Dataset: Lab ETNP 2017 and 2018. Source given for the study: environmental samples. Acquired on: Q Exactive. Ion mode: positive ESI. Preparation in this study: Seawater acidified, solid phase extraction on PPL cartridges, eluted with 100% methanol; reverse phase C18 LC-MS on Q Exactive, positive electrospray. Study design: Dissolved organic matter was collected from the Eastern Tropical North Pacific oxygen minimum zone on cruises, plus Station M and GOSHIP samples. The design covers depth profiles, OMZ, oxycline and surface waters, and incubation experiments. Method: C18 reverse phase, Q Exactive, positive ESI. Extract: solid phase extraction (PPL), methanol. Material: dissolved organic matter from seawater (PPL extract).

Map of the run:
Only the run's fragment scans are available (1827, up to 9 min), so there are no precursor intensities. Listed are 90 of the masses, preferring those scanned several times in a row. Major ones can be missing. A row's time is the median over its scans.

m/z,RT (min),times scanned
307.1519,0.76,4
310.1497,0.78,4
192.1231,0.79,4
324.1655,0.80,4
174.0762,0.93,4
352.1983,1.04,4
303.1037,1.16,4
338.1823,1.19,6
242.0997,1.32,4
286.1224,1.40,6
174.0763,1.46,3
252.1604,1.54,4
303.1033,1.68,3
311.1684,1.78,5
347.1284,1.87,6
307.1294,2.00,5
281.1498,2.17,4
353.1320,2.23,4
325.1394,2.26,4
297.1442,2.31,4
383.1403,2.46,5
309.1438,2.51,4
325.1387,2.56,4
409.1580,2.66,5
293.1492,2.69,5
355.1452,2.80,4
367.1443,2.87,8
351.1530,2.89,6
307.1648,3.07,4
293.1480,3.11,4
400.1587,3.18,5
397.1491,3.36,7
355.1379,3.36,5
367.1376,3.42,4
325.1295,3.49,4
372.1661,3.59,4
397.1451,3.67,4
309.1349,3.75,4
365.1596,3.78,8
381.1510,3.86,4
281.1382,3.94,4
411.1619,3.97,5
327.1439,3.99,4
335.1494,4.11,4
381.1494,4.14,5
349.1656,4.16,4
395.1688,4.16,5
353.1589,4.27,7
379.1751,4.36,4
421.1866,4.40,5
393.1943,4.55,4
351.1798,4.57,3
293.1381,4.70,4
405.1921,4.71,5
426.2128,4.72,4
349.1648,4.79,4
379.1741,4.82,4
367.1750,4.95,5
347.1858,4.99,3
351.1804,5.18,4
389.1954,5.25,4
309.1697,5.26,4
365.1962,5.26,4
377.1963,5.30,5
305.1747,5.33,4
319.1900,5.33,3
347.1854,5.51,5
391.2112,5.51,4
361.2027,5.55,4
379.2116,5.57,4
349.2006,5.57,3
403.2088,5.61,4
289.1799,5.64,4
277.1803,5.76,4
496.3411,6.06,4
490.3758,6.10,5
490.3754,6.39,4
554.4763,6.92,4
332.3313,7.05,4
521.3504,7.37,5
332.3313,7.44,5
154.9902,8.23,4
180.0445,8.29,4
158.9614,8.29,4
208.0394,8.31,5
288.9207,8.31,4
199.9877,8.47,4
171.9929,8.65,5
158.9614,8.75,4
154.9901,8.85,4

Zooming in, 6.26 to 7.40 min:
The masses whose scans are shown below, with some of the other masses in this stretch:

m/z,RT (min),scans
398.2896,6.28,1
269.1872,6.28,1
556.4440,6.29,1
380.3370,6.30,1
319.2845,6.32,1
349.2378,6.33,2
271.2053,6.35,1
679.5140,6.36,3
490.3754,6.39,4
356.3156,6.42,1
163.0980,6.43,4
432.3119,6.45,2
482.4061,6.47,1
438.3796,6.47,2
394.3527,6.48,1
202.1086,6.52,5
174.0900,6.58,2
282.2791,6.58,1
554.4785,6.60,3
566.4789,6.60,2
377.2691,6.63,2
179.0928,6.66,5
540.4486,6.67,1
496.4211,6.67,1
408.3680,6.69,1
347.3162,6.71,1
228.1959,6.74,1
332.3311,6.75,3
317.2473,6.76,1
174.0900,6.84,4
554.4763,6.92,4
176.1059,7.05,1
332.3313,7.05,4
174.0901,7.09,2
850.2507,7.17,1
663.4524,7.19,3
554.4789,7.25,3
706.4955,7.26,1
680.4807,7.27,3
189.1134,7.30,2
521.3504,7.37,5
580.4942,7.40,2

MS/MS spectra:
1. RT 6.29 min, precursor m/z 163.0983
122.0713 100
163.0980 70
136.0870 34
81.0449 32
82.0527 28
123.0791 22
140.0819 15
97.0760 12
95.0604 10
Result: Ion formula C8H11N4+; adduct and structure open. (p = 1.00).
Fragment ions:
  81.0449: C4H5N2+ loss of C4H6N2
  95.0604: C5H7N2+ loss of C3H4N2
  97.0760: C5H9N2+ loss of C3H2N2
  122.0713: C6H8N3+ loss of C2H3N
  123.0791: C6H9N3+•
  136.0870: C7H10N3+ loss of HCN
  163.0980: C8H11N4+ (precursor)

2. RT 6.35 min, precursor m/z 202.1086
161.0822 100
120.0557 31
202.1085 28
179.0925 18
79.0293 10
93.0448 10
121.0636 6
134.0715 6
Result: Ion formula C10H12N5+; adduct and structure open. (p = 1.00).
Fragment ions:
  79.0293: C4H3N2+
  93.0448: C5H5N2+
  120.0557: C6H6N3+ loss of C4H6N2
  134.0715: C7H8N3+ loss of C3H4N2
  161.0822: C8H9N4+ loss of C2H3N
  202.1085: C10H12N5+ (precursor)

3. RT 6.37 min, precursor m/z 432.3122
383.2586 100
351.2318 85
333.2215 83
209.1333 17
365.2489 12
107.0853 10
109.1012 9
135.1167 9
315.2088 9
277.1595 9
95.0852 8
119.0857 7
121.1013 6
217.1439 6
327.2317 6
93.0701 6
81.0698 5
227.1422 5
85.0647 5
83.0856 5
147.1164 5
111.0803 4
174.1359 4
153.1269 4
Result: Tentative composition C26H42NO4+. (p = 0.54).
Fragment ions:
  81.0698: C6H9+
  83.0856: C6H11+
  85.0647: C5H9O+
  93.0701: C7H9+
  95.0852: C7H11+
  107.0853: C8H11+
  109.1012: C8H13+
  111.0803: C7H11O+
  119.0857: C9H11+
  121.1013: C9H13+
  135.1167: C10H15+
  147.1164: C11H15+
  153.1269: C10H17O+
  209.1333: C16H17+
  217.1439: C11H21O4+
  227.1422: C16H19O+
  327.2317: C22H31O2+
  333.2215: C24H29O+
  351.2318: C24H31O2+
  365.2489: C25H33O2+
  383.2586: C25H35O3+

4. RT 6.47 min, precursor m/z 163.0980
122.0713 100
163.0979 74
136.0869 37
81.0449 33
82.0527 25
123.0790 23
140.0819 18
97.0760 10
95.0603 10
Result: Ion formula C8H11N4+; adduct and structure open. (p = 1.00).
Fragment ions:
  81.0449: C4H5N2+ loss of C4H6N2
  95.0603: C5H7N2+ loss of C3H4N2
  97.0760: C5H9N2+ loss of C3H2N2
  122.0713: C6H8N3+ loss of C2H3N
  123.0790: C6H9N3+•
  136.0869: C7H10N3+ loss of HCN
  163.0979: C8H11N4+ (precursor)

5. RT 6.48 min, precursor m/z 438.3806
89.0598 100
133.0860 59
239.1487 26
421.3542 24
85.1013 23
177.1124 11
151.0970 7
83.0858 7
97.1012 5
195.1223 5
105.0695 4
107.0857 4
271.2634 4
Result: Ion C23H52NO6+, likely [M+NH4]+ of C23H48O6; structure open. (p = 0.92). Likely class: Organooxygen compounds. This scan alone may not settle the call.
Fragment ions:
  83.0858: C6H11+
  85.1013: C6H13+
  97.1012: C7H13+
  105.0695: C8H9+
  107.0857: C8H11+
  151.0970: C6H15O4+
  195.1223: C8H19O5+
  239.1487: C10H23O6+
  421.3542: C23H49O6+ loss of NH3
Ranked candidates for C23H48O6 [M+NH4]+:
  2-[2-[2-[2-(2-tridecoxyethoxy)ethoxy]ethoxy]ethoxy]ethanol, CCCCCCCCCCCCCOCCOCCOCCOCCOCCO 27%
  not listed 73%

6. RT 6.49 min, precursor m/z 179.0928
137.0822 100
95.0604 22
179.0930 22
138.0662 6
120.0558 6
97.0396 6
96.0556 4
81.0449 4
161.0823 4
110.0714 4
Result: Ion formula C8H11N4O+; adduct and structure open. (p = 1.00).
Fragment ions:
  81.0449: C4H5N2+ loss of C4H6N2O
  95.0604: C5H7N2+ loss of C3H4N2O
  96.0556: C4H6N3+ loss of C4H5NO
  97.0396: C4H5N2O+ loss of C4H6N2
  110.0714: C5H8N3+ loss of C3H3NO
  120.0558: C6H6N3+ loss of C2H5NO
  137.0822: C6H9N4+ loss of C2H2O
  138.0662: C6H8N3O+ loss of C2H3N
  161.0823: C8H9N4+ loss of H2O
  179.0930: C8H11N4O+ (precursor)

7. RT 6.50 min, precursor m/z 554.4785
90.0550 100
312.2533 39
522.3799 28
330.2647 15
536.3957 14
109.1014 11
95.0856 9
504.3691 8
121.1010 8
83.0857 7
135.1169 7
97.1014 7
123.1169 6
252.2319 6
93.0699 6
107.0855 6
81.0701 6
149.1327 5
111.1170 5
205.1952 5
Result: Ion C33H64NO5+, likely [M+H]+ of C33H63NO5; structure open. (p = 0.96).
Fragment ions:
  81.0701: C6H9+
  83.0857: C6H11+
  90.0550: C3H8NO2+
  93.0699: C7H9+
  95.0856: C7H11+
  97.1014: C7H13+
  107.0855: C8H11+
  109.1014: C8H13+
  111.1170: C8H15+
  121.1010: C9H13+
  123.1169: C9H15+
  135.1169: C10H15+
  149.1327: C11H17+
  205.1952: C15H25+
  252.2319: C16H30NO+
  312.2533: C18H34NO3+
  330.2647: C18H36NO4+
Ranked candidates for C33H63NO5 [M+H]+:
  COC(=O)CNC(=O)CC(CCCCCCCCCC(C)C)OC(=O)CCCCCCCCCCCC(C)C (in silico) 21%
  not listed 79%

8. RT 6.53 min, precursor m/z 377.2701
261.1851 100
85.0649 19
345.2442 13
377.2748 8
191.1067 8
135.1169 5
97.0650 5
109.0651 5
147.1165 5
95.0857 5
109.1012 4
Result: Ion C23H37O4+, likely [M+H]+ of C23H36O4; structure open. (p = 0.88).
Fragment ions:
  85.0649: C5H9O+
  95.0857: C7H11+
  97.0650: C6H9O+
  109.0651: C7H9O+
  109.1012: C8H13+
  135.1169: C10H15+
  147.1165: C11H15+
  191.1067: C12H15O2+
  261.1851: C17H25O2+

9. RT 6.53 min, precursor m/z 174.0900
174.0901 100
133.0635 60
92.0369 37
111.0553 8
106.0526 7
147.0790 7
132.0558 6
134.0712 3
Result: Losses from the precursor: HCN to 147.0790. Fragments with one fitting formula: 132.0558 C7H6N3+. No formula scored well. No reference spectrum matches.

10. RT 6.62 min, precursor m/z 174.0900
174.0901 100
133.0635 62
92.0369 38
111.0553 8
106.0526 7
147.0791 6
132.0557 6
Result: Losses from the precursor: HCN to 147.0791. Fragments with one fitting formula: 132.0557 C7H6N3+. No formula scored well. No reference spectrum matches.

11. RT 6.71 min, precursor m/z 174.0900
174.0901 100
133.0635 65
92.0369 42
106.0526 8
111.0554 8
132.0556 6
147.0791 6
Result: Fragments with one fitting formula: 132.0556 C7H6N3+. No formula scored well. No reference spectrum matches.

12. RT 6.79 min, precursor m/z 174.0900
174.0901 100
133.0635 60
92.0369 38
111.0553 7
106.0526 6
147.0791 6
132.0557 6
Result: Fragments with one fitting formula: 132.0557 C7H6N3+. No formula scored well. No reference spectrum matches.

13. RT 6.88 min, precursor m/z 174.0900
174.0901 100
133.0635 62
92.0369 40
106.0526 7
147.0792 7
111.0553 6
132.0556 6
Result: Losses from the precursor: HCN to 147.0792. Fragments with one fitting formula: 132.0556 C7H6N3+. No formula scored well. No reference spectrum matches.

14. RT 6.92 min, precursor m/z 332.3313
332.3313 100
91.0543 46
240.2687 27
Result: Benzyl-dimethyl-tetradecylammonium, CCCCCCCCCCCCCC[N+](C)(C)Cc1ccccc1 or a close isomer (C23H42N, [M]+). (p = 0.97). Likely class: Benzene and substituted derivatives.
Fragment ions:
  91.0543: C7H7+
  240.2687: C16H34N+ loss of C7H8
  332.3313: C23H42N+ (precursor)

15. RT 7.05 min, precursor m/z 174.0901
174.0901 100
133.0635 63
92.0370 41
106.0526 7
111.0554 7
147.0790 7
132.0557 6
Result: Losses from the precursor: HCN to 147.0790. Fragments with one fitting formula: 132.0557 C7H6N3+. No formula scored well. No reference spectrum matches.

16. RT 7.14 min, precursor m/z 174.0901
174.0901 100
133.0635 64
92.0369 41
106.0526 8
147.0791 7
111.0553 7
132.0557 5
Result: Losses from the precursor: HCN to 147.0791. Fragments with one fitting formula: 132.0557 C7H6N3+. No formula scored well. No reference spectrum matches.

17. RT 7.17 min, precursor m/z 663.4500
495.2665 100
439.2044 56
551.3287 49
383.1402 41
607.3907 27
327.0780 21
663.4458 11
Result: Likely Tris(2,4-di-tert-butylphenyl)phosphate, CC(C)(C)c1ccc(OP(=O)(Oc2ccc(C(C)(C)C)cc2C(C)(C)C)Oc2ccc(C(C)(C)C)cc2C(C)(C)C)c(C(C)(C)C)c1 (C42H63O4P, [M+H]+). (p = 0.77).
Fragment ions:
  327.0780: C18H16O4P+
  383.1402: C22H24O4P+
  439.2044: C26H32O4P+
  495.2665: C30H40O4P+
  551.3287: C34H48O4P+
  607.3907: C38H56O4P+ loss of C4H8
Ranked candidates for C42H63O4P [M+H]+:
  Tris(2,4-di-tert-butylphenyl)phosphate, CC(C)(C)c1ccc(OP(=O)(Oc2ccc(C(C)(C)C)cc2C(C)(C)C)Oc2ccc(C(C)(C)C)cc2C(C)(C)C)c(C(C)(C)C)c1 77%
  tris(3,5-ditert-butylphenyl) phosphate, CC(C)(C)c1cc(OP(=O)(Oc2cc(C(C)(C)C)cc(C(C)(C)C)c2)Oc2cc(C(C)(C)C)cc(C(C)(C)C)c2)cc(C(C)(C)C)c1 4%
  not listed 19%

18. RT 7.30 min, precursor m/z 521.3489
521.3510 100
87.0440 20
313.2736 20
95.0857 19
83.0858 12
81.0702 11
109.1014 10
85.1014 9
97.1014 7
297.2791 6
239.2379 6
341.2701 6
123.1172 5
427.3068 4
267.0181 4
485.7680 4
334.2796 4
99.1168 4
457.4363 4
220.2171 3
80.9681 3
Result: Fragments with one fitting formula: 123.1172 C9H15+, 109.1014 C8H13+, 99.1168 C7H15+, 97.1014 C7H13+, 95.0857 C7H11+, 87.0440 C4H7O2+, 85.1014 C6H13+, 83.0858 C6H11+, 81.0702 C6H9+. Tentative formulas, best first: C30H49O7+, score 0.22. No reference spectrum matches.

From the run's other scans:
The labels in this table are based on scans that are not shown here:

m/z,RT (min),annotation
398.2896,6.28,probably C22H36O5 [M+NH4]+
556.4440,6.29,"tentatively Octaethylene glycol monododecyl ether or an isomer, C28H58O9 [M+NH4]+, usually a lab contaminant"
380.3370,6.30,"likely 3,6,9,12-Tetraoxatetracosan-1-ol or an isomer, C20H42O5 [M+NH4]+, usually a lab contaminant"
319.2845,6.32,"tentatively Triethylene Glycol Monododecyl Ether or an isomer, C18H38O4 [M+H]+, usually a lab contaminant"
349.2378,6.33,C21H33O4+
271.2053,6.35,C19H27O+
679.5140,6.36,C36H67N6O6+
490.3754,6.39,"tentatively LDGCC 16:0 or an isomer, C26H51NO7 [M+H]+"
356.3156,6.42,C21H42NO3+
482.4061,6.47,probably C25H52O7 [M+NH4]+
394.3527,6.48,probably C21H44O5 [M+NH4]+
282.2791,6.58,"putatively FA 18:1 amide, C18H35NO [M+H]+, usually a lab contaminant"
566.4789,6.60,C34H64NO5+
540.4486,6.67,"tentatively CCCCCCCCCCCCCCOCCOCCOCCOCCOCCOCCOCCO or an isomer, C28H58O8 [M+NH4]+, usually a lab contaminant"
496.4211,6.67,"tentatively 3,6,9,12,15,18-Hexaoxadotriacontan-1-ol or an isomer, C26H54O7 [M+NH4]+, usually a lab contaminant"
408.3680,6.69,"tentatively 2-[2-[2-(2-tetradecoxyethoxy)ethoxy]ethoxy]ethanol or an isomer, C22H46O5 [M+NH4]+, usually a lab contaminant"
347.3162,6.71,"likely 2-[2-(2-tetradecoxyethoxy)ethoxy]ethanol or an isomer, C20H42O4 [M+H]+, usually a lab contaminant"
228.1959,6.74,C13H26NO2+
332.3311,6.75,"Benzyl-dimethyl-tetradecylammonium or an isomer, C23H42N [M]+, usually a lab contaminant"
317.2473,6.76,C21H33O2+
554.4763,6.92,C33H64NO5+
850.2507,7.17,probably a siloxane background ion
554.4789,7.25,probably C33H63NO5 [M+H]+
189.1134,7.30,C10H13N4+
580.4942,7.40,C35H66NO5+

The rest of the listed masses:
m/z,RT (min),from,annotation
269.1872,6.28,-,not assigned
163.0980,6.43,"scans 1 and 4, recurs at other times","C8H11N4+ (perhaps background, or a peak's tail)"
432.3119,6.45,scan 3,tentatively C26H42NO4+
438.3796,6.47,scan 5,probably C23H48O6 [M+NH4]+
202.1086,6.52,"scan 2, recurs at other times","C10H12N5+ (perhaps background, or a peak's tail)"
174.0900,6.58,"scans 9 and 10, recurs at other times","not assigned (perhaps background, or a peak's tail)"
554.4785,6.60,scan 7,probably C33H63NO5 [M+H]+
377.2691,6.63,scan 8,probably C23H36O4 [M+H]+
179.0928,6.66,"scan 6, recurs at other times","C8H11N4O+ (perhaps background, or a peak's tail)"
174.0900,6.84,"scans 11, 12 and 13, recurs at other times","not assigned (perhaps background, or a peak's tail)"
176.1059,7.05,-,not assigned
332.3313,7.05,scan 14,"Benzyl-dimethyl-tetradecylammonium or an isomer, C23H42N [M]+, usually a lab contaminant"
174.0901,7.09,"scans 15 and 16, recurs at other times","not assigned (perhaps background, or a peak's tail)"
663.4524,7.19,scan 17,"likely Tris(2,4-di-tert-butylphenyl)phosphate, C42H63O4P [M+H]+, usually a lab contaminant"
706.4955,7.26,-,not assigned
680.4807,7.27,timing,"probably [M+NH4]+ of the molecule that gives 663.4524 (likely Tris(2,4-di-tert-butylphenyl)phosphate), usually a lab contaminant"
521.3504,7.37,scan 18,not assigned

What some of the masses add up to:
- At 7.19 min, 2 masses probably come from one molecule, likely Tris(2,4-di-tert-butylphenyl)phosphate (C42H63O4P), usually a lab contaminant: 663.4524 [M+H]+ and 680.4807 [M+NH4]+.